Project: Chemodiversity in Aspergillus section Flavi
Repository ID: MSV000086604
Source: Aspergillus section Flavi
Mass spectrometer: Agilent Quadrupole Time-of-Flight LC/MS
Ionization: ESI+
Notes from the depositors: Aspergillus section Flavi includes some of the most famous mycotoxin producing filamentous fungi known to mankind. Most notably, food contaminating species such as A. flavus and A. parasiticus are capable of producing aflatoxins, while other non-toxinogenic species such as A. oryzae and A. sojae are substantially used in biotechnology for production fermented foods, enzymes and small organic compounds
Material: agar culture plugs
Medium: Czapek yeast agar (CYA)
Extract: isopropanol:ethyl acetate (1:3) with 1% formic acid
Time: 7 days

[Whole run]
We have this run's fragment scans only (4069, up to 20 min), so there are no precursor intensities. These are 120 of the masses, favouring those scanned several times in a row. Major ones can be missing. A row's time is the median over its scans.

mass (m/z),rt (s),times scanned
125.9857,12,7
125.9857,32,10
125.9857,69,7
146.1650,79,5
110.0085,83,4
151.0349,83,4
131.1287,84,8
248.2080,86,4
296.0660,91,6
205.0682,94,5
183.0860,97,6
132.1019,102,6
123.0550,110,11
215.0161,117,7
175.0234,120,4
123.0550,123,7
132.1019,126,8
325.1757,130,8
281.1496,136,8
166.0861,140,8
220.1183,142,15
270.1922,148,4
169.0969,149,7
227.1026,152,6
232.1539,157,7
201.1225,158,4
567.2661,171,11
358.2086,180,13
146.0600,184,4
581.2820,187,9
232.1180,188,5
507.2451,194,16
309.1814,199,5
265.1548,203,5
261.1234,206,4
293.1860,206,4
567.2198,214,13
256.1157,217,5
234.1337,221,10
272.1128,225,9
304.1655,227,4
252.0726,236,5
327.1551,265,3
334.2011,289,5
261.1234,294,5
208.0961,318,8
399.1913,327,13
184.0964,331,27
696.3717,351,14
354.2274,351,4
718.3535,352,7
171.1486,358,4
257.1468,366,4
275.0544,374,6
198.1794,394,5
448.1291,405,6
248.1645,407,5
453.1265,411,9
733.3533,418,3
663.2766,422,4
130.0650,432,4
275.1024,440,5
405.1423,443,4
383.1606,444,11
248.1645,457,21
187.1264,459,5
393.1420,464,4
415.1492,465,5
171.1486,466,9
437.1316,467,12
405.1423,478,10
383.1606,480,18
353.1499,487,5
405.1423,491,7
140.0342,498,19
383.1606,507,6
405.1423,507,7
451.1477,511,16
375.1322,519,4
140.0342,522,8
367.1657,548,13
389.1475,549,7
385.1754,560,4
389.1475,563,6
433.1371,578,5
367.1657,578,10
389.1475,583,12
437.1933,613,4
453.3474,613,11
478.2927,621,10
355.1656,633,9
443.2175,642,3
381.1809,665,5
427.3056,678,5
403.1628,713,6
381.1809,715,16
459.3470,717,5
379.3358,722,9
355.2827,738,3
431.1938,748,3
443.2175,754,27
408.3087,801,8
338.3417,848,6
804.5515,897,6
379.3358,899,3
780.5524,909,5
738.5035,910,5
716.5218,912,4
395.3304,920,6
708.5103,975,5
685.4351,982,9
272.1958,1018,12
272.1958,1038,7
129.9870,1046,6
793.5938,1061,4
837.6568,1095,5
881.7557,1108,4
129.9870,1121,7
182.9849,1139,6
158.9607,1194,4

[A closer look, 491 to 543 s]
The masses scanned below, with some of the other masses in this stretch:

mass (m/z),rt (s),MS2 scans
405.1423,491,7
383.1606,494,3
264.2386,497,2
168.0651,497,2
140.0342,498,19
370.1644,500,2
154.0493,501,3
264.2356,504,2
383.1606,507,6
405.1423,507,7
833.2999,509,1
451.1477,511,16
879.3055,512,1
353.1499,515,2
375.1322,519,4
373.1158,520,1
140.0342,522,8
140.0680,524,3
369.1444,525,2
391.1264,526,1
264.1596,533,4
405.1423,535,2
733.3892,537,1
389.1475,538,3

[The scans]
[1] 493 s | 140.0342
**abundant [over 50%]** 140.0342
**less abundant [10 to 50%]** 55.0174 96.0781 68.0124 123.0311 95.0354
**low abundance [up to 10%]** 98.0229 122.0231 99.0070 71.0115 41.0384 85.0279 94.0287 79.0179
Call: The ion is C6H6NO3+. May be an in-source fragment.
Peak assignments:
140.0342 C6H6NO3+ (precursor)
123.0311 C6H5NO2+•
122.0231 C6H4NO2+ loss of H2O
99.0070 C4H3O3+ loss of C2H3N
98.0229 C4H4NO2+ loss of C2H2O
95.0354 C5H5NO+•
94.0287 C5H4NO+ loss of CH2O2
85.0279 C4H5O2+ loss of C2HNO
79.0179 C5H3O+ loss of CH3NO2
68.0124 C3H2NO+ loss of C3H4O2
55.0174 C3H3O+ loss of C3H3NO2
41.0384 C3H5+ loss of C3HNO3

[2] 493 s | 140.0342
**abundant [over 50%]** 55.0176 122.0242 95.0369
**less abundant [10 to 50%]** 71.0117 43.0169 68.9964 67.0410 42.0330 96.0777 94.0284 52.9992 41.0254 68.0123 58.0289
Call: The ion is C6H6NO3+. May be an in-source fragment.
Peak assignments:
122.0242 C6H4NO2+ loss of H2O
95.0369 C5H5NO+•
94.0284 C5H4NO+ loss of CH2O2
71.0117 C3H3O2+ loss of C3H3NO
68.9964 C3HO2+ loss of C3H5NO
68.0123 C3H2NO+ loss of C3H4O2
58.0289 C2H4NO+ loss of C4H2O2
55.0176 C3H3O+ loss of C3H3NO2
43.0169 C2H3O+ loss of C4H3NO2
42.0330 C2H4N+ loss of C4H2O3

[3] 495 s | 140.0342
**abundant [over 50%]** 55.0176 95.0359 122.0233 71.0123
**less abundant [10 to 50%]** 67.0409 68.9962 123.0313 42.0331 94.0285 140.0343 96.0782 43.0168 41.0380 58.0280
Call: The ion is C6H6NO3+. May be an in-source fragment.
Peak assignments:
140.0343 C6H6NO3+ (precursor)
123.0313 C6H5NO2+•
122.0233 C6H4NO2+ loss of H2O
95.0359 C5H5NO+•
94.0285 C5H4NO+ loss of CH2O2
71.0123 C3H3O2+ loss of C3H3NO
68.9962 C3HO2+ loss of C3H5NO
58.0280 C2H4NO+ loss of C4H2O2
55.0176 C3H3O+ loss of C3H3NO2
43.0168 C2H3O+ loss of C4H3NO2
42.0331 C2H4N+ loss of C4H2O3
41.0380 C3H5+ loss of C3HNO3

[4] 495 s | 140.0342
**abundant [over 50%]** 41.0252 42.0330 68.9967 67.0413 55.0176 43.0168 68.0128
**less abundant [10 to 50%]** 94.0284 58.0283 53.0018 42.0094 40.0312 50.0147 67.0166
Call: The ion is C6H6NO3+.
Peak assignments:
94.0284 C5H4NO+ loss of CH2O2
68.9967 C3HO2+ loss of C3H5NO
68.0128 C3H2NO+ loss of C3H4O2
67.0166 C4H3O+ loss of C2H3NO2
58.0283 C2H4NO+ loss of C4H2O2
55.0176 C3H3O+ loss of C3H3NO2
53.0018 C3HO+ loss of C3H5NO2
50.0147 C4H2+•
43.0168 C2H3O+ loss of C4H3NO2
42.0330 C2H4N+ loss of C4H2O3

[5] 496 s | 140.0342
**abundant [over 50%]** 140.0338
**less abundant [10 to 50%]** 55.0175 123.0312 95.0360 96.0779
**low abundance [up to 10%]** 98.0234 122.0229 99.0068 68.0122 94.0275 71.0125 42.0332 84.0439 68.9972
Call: The ion is C6H6NO3+. May be an in-source fragment.
Peak assignments:
140.0338 C6H6NO3+ (precursor)
123.0312 C6H5NO2+•
122.0229 C6H4NO2+ loss of H2O
99.0068 C4H3O3+ loss of C2H3N
98.0234 C4H4NO2+ loss of C2H2O
95.0360 C5H5NO+•
94.0275 C5H4NO+ loss of CH2O2
84.0439 C4H6NO+ loss of C2O2
71.0125 C3H3O2+ loss of C3H3NO
68.9972 C3HO2+ loss of C3H5NO
68.0122 C3H2NO+ loss of C3H4O2
55.0175 C3H3O+ loss of C3H3NO2
42.0332 C2H4N+ loss of C4H2O3

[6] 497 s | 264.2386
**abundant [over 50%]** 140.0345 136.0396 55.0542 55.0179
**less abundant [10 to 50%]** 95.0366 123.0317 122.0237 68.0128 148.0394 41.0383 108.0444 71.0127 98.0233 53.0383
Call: Small ions: 55.0542 C4H7+, 55.0179 C3H3O+, 53.0383 C4H5+, 41.0383 C3H5+.

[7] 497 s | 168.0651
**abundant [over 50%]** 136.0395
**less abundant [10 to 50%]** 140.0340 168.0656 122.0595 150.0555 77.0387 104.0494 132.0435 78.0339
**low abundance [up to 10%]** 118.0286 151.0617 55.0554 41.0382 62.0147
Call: The ion is C8H10NO3+.
Peak assignments:
168.0656 C8H10NO3+ (precursor)
140.0340 C6H6NO3+ loss of C2H4
136.0395 C7H6NO2+ loss of CH4O
132.0435 C8H6NO+ loss of 2 H2O
122.0595 C7H8NO+ loss of CH2O2
118.0286 C7H4NO+
104.0494 C7H6N+ loss of CH2O2 + H2O
78.0339 C5H4N+ loss of C3H6O3
77.0387 C6H5+ loss of C2H5NO3
41.0382 C3H5+

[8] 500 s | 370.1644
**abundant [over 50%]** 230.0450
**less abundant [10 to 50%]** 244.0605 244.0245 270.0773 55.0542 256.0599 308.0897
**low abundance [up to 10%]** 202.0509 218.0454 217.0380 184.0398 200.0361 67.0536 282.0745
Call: Tentative composition C21H24NO5+.
Peak assignments:
308.0897 C18H14NO4+
282.0745 C16H12NO4+ loss of C5H12O
256.0599 C14H10NO4+
244.0605 C13H10NO4+
230.0450 C12H8NO4+
67.0536 C5H7+
55.0542 C4H7+

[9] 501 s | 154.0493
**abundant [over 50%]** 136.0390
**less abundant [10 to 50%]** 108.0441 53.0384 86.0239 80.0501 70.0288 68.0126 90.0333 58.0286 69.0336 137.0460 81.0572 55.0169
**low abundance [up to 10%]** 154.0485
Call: The ion is C7H8NO3+.
Peak assignments:
154.0485 C7H8NO3+ (precursor)
137.0460 C7H7NO2+•
136.0390 C7H6NO2+ loss of H2O
108.0441 C6H6NO+ loss of CH2O2
90.0333 C6H4N+ loss of CH2O2 + H2O
86.0239 C3H4NO2+ loss of C4H4O
80.0501 C5H6N+ loss of C2H2O3
70.0288 C3H4NO+ loss of C4H4O2
69.0336 C4H5O+ loss of C3H3NO2
68.0126 C3H2NO+ loss of C4H6O2
58.0286 C2H4NO+ loss of C5H4O2
55.0169 C3H3O+ loss of C4H5NO2
53.0384 C4H5+

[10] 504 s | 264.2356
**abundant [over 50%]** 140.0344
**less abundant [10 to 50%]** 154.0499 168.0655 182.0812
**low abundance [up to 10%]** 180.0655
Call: Unassigned.

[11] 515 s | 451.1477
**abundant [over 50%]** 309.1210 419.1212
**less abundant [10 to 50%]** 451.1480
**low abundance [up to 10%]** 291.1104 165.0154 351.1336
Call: Tentative composition C22H24N2NaO7+.
Peak assignments:
451.1480 C22H24N2NaO7+ (precursor)
419.1212 C21H20N2NaO6+ loss of CH4O
351.1336 C20H19N2O4+
309.1210 C16H18N2NaO3+
291.1104 C16H16N2NaO2+
165.0154 C6H6NaO4+

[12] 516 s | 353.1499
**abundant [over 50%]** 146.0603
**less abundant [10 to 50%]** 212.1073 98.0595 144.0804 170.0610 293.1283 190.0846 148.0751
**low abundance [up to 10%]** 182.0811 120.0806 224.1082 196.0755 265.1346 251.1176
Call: C20H21N2O4+; most likely C20H20N2O4 as [M+H]+. No structure assigned.
Peak assignments:
293.1283 C18H17N2O2+ loss of C2H4O2
251.1176 C16H15N2O+
212.1073 C14H14NO+
196.0755 C13H10NO+
182.0811 C9H12NO3+
148.0751 C9H10NO+
146.0603 C9H8NO+
144.0804 C10H10N+
120.0806 C8H10N+
98.0595 C5H8NO+

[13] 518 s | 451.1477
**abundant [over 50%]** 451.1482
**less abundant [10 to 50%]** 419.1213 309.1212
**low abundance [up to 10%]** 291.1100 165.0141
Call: Tentative composition C22H24N2NaO7+.
Peak assignments:
451.1482 C22H24N2NaO7+ (precursor)
419.1213 C21H20N2NaO6+ loss of CH4O
291.1100 C16H16N2NaO2+
165.0141 C3H5N2O6+

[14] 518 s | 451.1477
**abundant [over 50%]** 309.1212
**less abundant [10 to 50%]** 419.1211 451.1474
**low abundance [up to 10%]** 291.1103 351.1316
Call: Tentative composition C22H24N2NaO7+.
Peak assignments:
451.1474 C22H24N2NaO7+ (precursor)
419.1211 C21H20N2NaO6+ loss of CH4O
291.1103 C16H16N2NaO2+

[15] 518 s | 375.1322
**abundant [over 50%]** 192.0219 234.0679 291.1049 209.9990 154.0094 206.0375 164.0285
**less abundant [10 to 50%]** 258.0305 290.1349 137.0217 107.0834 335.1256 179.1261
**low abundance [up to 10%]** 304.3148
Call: Elutes with scan 12, and the two masses fit one molecule, C20H20N2O4, as [M+H]+ there and [M+Na]+ here. That would make the ion C20H20N2NaO4+.

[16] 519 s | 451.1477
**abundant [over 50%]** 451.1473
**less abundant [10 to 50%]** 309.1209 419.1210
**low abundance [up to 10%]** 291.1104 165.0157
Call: Tentative composition C22H24N2NaO7+.
Peak assignments:
451.1473 C22H24N2NaO7+ (precursor)
419.1210 C21H20N2NaO6+ loss of CH4O
309.1209 C16H18N2NaO3+
291.1104 C16H16N2NaO2+
165.0157 C6H6NaO4+

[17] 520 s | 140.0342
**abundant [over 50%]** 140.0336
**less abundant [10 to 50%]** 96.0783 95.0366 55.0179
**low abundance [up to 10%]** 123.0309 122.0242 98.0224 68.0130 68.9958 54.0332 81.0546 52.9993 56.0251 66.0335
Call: C6H6NO3+; most likely C6H5NO3 as [M+H]+. No structure assigned. This scan alone may not settle the call.
Peak assignments:
140.0336 C6H6NO3+ (precursor)
123.0309 C6H5NO2+•
122.0242 C6H4NO2+ loss of H2O
98.0224 C4H4NO2+ loss of C2H2O
95.0366 C5H5NO+•
68.0130 C3H2NO+ loss of C3H4O2
66.0335 C4H4N+ loss of C2H2O3
55.0179 C3H3O+ loss of C3H3NO2
54.0332 C3H4N+ loss of C3H2O3

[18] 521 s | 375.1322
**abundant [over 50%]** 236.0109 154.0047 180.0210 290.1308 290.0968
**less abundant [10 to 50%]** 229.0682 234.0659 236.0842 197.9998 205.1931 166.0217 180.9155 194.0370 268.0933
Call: Comes out with scan 12, and together they fit one molecule, C20H20N2O4, as [M+H]+ there and [M+Na]+ here. The ion is then C20H20N2NaO4+.

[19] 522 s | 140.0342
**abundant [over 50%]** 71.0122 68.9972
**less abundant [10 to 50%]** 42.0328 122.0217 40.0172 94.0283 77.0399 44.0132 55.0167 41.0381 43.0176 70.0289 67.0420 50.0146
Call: C6H6NO3+; most likely C6H5NO3 as [M+H]+. No structure assigned.
Peak assignments:
94.0283 C5H4NO+ loss of CH2O2
71.0122 C3H3O2+ loss of C3H3NO
70.0289 C3H4NO+ loss of C3H2O2
68.9972 C3HO2+ loss of C3H5NO
50.0146 C4H2+•
44.0132 CH2NO+ loss of C5H4O2
43.0176 C2H3O+ loss of C4H3NO2
42.0328 C2H4N+ loss of C4H2O3
41.0381 C3H5+ loss of C3HNO3
40.0172 C2H2N+
Structure candidates for C6H5NO3 [M+H]+, most likely first:
10% 2-oxo-1H-pyridine-3-carboxylic acid, O=C(O)c1ccc[nH]c1=O
3% NC=C1C(=O)C=COC1=O (in silico)
87% none of these

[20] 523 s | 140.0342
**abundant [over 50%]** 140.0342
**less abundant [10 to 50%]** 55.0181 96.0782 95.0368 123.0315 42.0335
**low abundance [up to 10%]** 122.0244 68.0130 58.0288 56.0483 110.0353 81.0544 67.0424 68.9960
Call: C6H6NO3+; most likely C6H5NO3 as [M+H]+. No structure assigned.
Peak assignments:
140.0342 C6H6NO3+ (precursor)
123.0315 C6H5NO2+•
95.0368 C5H5NO+•
68.9960 C3HO2+ loss of C3H5NO
68.0130 C3H2NO+ loss of C3H4O2
58.0288 C2H4NO+ loss of C4H2O2
55.0181 C3H3O+ loss of C3H3NO2
42.0335 C2H4N+ loss of C4H2O3
Structure candidates for C6H5NO3 [M+H]+, most likely first:
15% 5-hydroxyiminocyclohex-2-ene-1,4-dione, O=C1C=CC(=O)C(=NO)C1
3% O=c1ccn(O)ccc1=O (in silico)
82% none of these

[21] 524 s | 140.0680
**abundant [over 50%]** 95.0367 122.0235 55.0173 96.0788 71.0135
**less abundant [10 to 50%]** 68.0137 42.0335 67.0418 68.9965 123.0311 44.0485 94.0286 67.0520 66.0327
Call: Tentative composition C5H11NNaO2+. This scan alone may not settle the call.
Peak assignments:
96.0788 C4H11NNa+ loss of CO2
71.0135 C3H3O2+
66.0327 C4H4N+
55.0173 C3H3O+
44.0485 C2H6N+ loss of C3H5NaO2
42.0335 C2H4N+ loss of C3H7NaO2
Structure candidates for C5H11NO2 [M+Na]+, most likely first:
24% VALINE, CC(C)C(N)C(=O)O
76% none of these

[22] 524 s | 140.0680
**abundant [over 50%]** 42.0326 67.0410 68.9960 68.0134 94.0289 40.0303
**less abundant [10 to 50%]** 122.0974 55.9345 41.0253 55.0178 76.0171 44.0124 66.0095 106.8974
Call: Tentative composition C5H11NNaO2+. This scan alone may not settle the call.

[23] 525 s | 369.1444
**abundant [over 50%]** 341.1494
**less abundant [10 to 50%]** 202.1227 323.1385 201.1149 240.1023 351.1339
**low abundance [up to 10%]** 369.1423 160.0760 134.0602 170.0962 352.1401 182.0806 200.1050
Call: C20H21N2O5+; most likely C20H20N2O5 as [M+H]+. No structure assigned.
Peak assignments:
369.1423 C20H21N2O5+ (precursor)
351.1339 C20H19N2O4+ loss of H2O
341.1494 C19H21N2O4+ loss of CO
323.1385 C19H19N2O3+ loss of CH2O2
202.1227 C13H16NO+
201.1149 C13H15NO+•
182.0806 C9H12NO3+
170.0962 C12H12N+
160.0760 C10H10NO+
134.0602 C8H8NO+

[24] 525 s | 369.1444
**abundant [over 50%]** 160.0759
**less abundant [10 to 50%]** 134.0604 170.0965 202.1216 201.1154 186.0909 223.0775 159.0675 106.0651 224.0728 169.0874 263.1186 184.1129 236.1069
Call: C20H21N2O5+; most likely C20H20N2O5 as [M+H]+. No structure assigned.
Peak assignments:
236.1069 C16H14NO+
202.1216 C13H16NO+
186.0909 C12H12NO+
170.0965 C12H12N+
169.0874 C12H11N+•
160.0759 C10H10NO+
159.0675 C10H9NO+•
134.0604 C8H8NO+
106.0651 C7H8N+

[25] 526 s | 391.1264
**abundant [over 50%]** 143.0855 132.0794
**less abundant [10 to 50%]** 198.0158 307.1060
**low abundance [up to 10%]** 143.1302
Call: Elutes with scan 23, and together they fit one molecule, C20H20N2O5, as [M+H]+ there and [M+Na]+ here. That would make the ion C20H20N2NaO5+.
Peak assignments:
307.1060 C18H15N2O3+ loss of C2H5NaO2
198.0158 C9H5NNaO3+
143.0855 C11H11+
132.0794 C9H10N+

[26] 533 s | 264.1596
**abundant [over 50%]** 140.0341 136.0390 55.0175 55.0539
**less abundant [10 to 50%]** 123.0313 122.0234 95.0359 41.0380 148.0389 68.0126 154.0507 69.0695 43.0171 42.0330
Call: C15H22NO3+; most likely C15H21NO3 as [M+H]+. No structure assigned.
Peak assignments:
148.0389 C8H6NO2+
140.0341 C6H6NO3+
136.0390 C7H6NO2+
123.0313 C6H5NO2+•
122.0234 C6H4NO2+
95.0359 C5H5NO+•
69.0695 C5H9+
68.0126 C3H2NO+
55.0539 C4H7+
55.0175 C3H3O+
43.0171 C2H3O+
42.0330 C2H4N+
41.0380 C3H5+
Structure candidates for C15H21NO3 [M+H]+, most likely first:
48% Pyridoxatin, C=CC1CC(C)CC(C)C1c1c(O)ccn(O)c1=O
6% C=C(C)C1CCC(C)CC1c1c(O)ccn(O)c1=O
6% CC1CCC2C(C1)c1c(ccn(O)c1=O)OC2(C)C
40% none of these

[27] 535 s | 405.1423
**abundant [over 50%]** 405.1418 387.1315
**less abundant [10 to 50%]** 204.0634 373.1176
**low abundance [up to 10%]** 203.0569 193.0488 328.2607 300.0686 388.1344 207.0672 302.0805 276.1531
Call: C21H22N2NaO5+; most likely C21H22N2O5 as [M+Na]+. No structure assigned.
Peak assignments:
405.1418 C21H22N2NaO5+ (precursor)
387.1315 C21H20N2NaO4+ loss of H2O
302.0805 C19H12NO3+
204.0634 C9H11NNaO3+
203.0569 C12H8N2Na+
193.0488 C10H9O4+

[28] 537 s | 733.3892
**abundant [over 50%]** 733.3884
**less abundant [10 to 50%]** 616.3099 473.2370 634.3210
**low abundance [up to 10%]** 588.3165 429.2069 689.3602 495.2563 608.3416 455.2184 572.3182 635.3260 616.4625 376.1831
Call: [M+Na]+ of C37H54N6O8; probably Aspergillicin C, CCC(C)C1NC(=O)C(NC(C)=O)C(C)OC(=O)C(C(C)C)NC(=O)C(Cc2ccccc2)N(C)C(=O)C2CCCN2C(=O)C2CCCN2C1=O or a near isomer.
Peak assignments:
733.3884 C37H54N6NaO8+ (precursor)
689.3602 C35H50N6NaO7+ loss of C2H4O

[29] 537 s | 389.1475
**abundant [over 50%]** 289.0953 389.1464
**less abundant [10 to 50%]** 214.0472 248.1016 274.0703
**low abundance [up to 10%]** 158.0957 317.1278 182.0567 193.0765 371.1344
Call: C21H22N2NaO4+; most likely C21H22N2O4 as [M+Na]+. No structure assigned. Another ion of the same compound would help confirm this.
Peak assignments:
389.1464 C21H22N2NaO4+ (precursor)
371.1344 C21H20N2NaO3+ loss of H2O
317.1278 C20H17N2O2+
289.0953 C18H13N2O2+
274.0703 C15H11N2NaO2+•
248.1016 C12H17NaO4+•
214.0472 C10H9NNaO3+
182.0567 C10H9NNaO+
158.0957 C11H12N+

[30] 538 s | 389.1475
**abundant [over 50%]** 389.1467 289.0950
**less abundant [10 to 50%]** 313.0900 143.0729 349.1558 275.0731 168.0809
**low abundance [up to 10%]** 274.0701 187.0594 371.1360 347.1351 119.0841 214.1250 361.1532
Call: The ion is C21H22N2NaO4+. Another ion of the same compound would help confirm this.
Peak assignments:
389.1467 C21H22N2NaO4+ (precursor)
371.1360 C21H20N2NaO3+ loss of H2O
347.1351 C19H20N2NaO3+ loss of C2H2O
274.0701 C15H11N2NaO2+•
187.0594 C9H10NNaO2+•
168.0809 C12H10N+
143.0729 C10H9N+•

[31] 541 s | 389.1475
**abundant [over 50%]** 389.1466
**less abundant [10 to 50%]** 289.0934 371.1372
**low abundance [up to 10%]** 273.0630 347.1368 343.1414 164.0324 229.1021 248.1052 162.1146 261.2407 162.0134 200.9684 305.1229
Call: C21H22N2NaO4+; most likely C21H22N2O4 as [M+Na]+. No structure assigned. Another ion of the same compound would help confirm this.
Peak assignments:
389.1466 C21H22N2NaO4+ (precursor)
343.1414 C20H20N2NaO2+ loss of CH2O2
289.0934 C16H14N2NaO2+
273.0630 C15H10N2NaO2+
248.1052 C17H14NO+

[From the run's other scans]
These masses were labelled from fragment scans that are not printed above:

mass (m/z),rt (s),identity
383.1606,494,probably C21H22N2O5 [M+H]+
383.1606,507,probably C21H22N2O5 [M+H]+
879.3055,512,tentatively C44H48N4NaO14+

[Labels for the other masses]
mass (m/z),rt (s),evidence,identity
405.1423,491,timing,probably [M+Na]+ of the molecule that gives 383.1606 (C21H22N2O5)
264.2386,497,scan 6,unlabelled
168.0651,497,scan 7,C8H10NO3+
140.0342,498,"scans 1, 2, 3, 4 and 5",C6H6NO3+
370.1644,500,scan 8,tentatively C21H24NO5+
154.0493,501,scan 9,C7H8NO3+
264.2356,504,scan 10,unlabelled
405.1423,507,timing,probably [M+Na]+ of the molecule that gives 383.1606 (C21H22N2O5)
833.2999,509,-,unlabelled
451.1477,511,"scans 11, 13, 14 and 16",tentatively C22H24N2NaO7+
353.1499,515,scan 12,probably C20H20N2O4 [M+H]+
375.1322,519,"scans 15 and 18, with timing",probably [M+Na]+ of the molecule that gives 353.1499 (C20H20N2O4)
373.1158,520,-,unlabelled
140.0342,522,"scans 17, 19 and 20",probably C6H5NO3 [M+H]+
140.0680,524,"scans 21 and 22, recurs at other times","tentatively C5H11NNaO2+ (perhaps background, or a peak's tail)"
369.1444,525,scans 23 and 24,probably C20H20N2O5 [M+H]+
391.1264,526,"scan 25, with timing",probably [M+Na]+ of the molecule that gives 369.1444 (C20H20N2O5)
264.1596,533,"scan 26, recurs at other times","probably C15H21NO3 [M+H]+ (perhaps background, or a peak's tail)"
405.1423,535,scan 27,probably C21H22N2O5 [M+Na]+
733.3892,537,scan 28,"likely Aspergillicin C or an isomer, C37H54N6O8 [M+Na]+"
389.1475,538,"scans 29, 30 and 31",probably C21H22N2O4 [M+Na]+

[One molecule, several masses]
- At 494 s, 2 masses probably come from one molecule, C21H22N2O5: 383.1606 [M+H]+ and 405.1423 [M+Na]+.
- At 507 s, 2 masses probably come from one molecule, C21H22N2O5: 383.1606 [M+H]+ and 405.1423 [M+Na]+.
- At 515 s, 2 masses probably come from one molecule, C20H20N2O4: 353.1499 [M+H]+ and 375.1322 [M+Na]+.
- At 525 s, 2 masses probably come from one molecule, C20H20N2O5: 369.1444 [M+H]+ and 391.1264 [M+Na]+.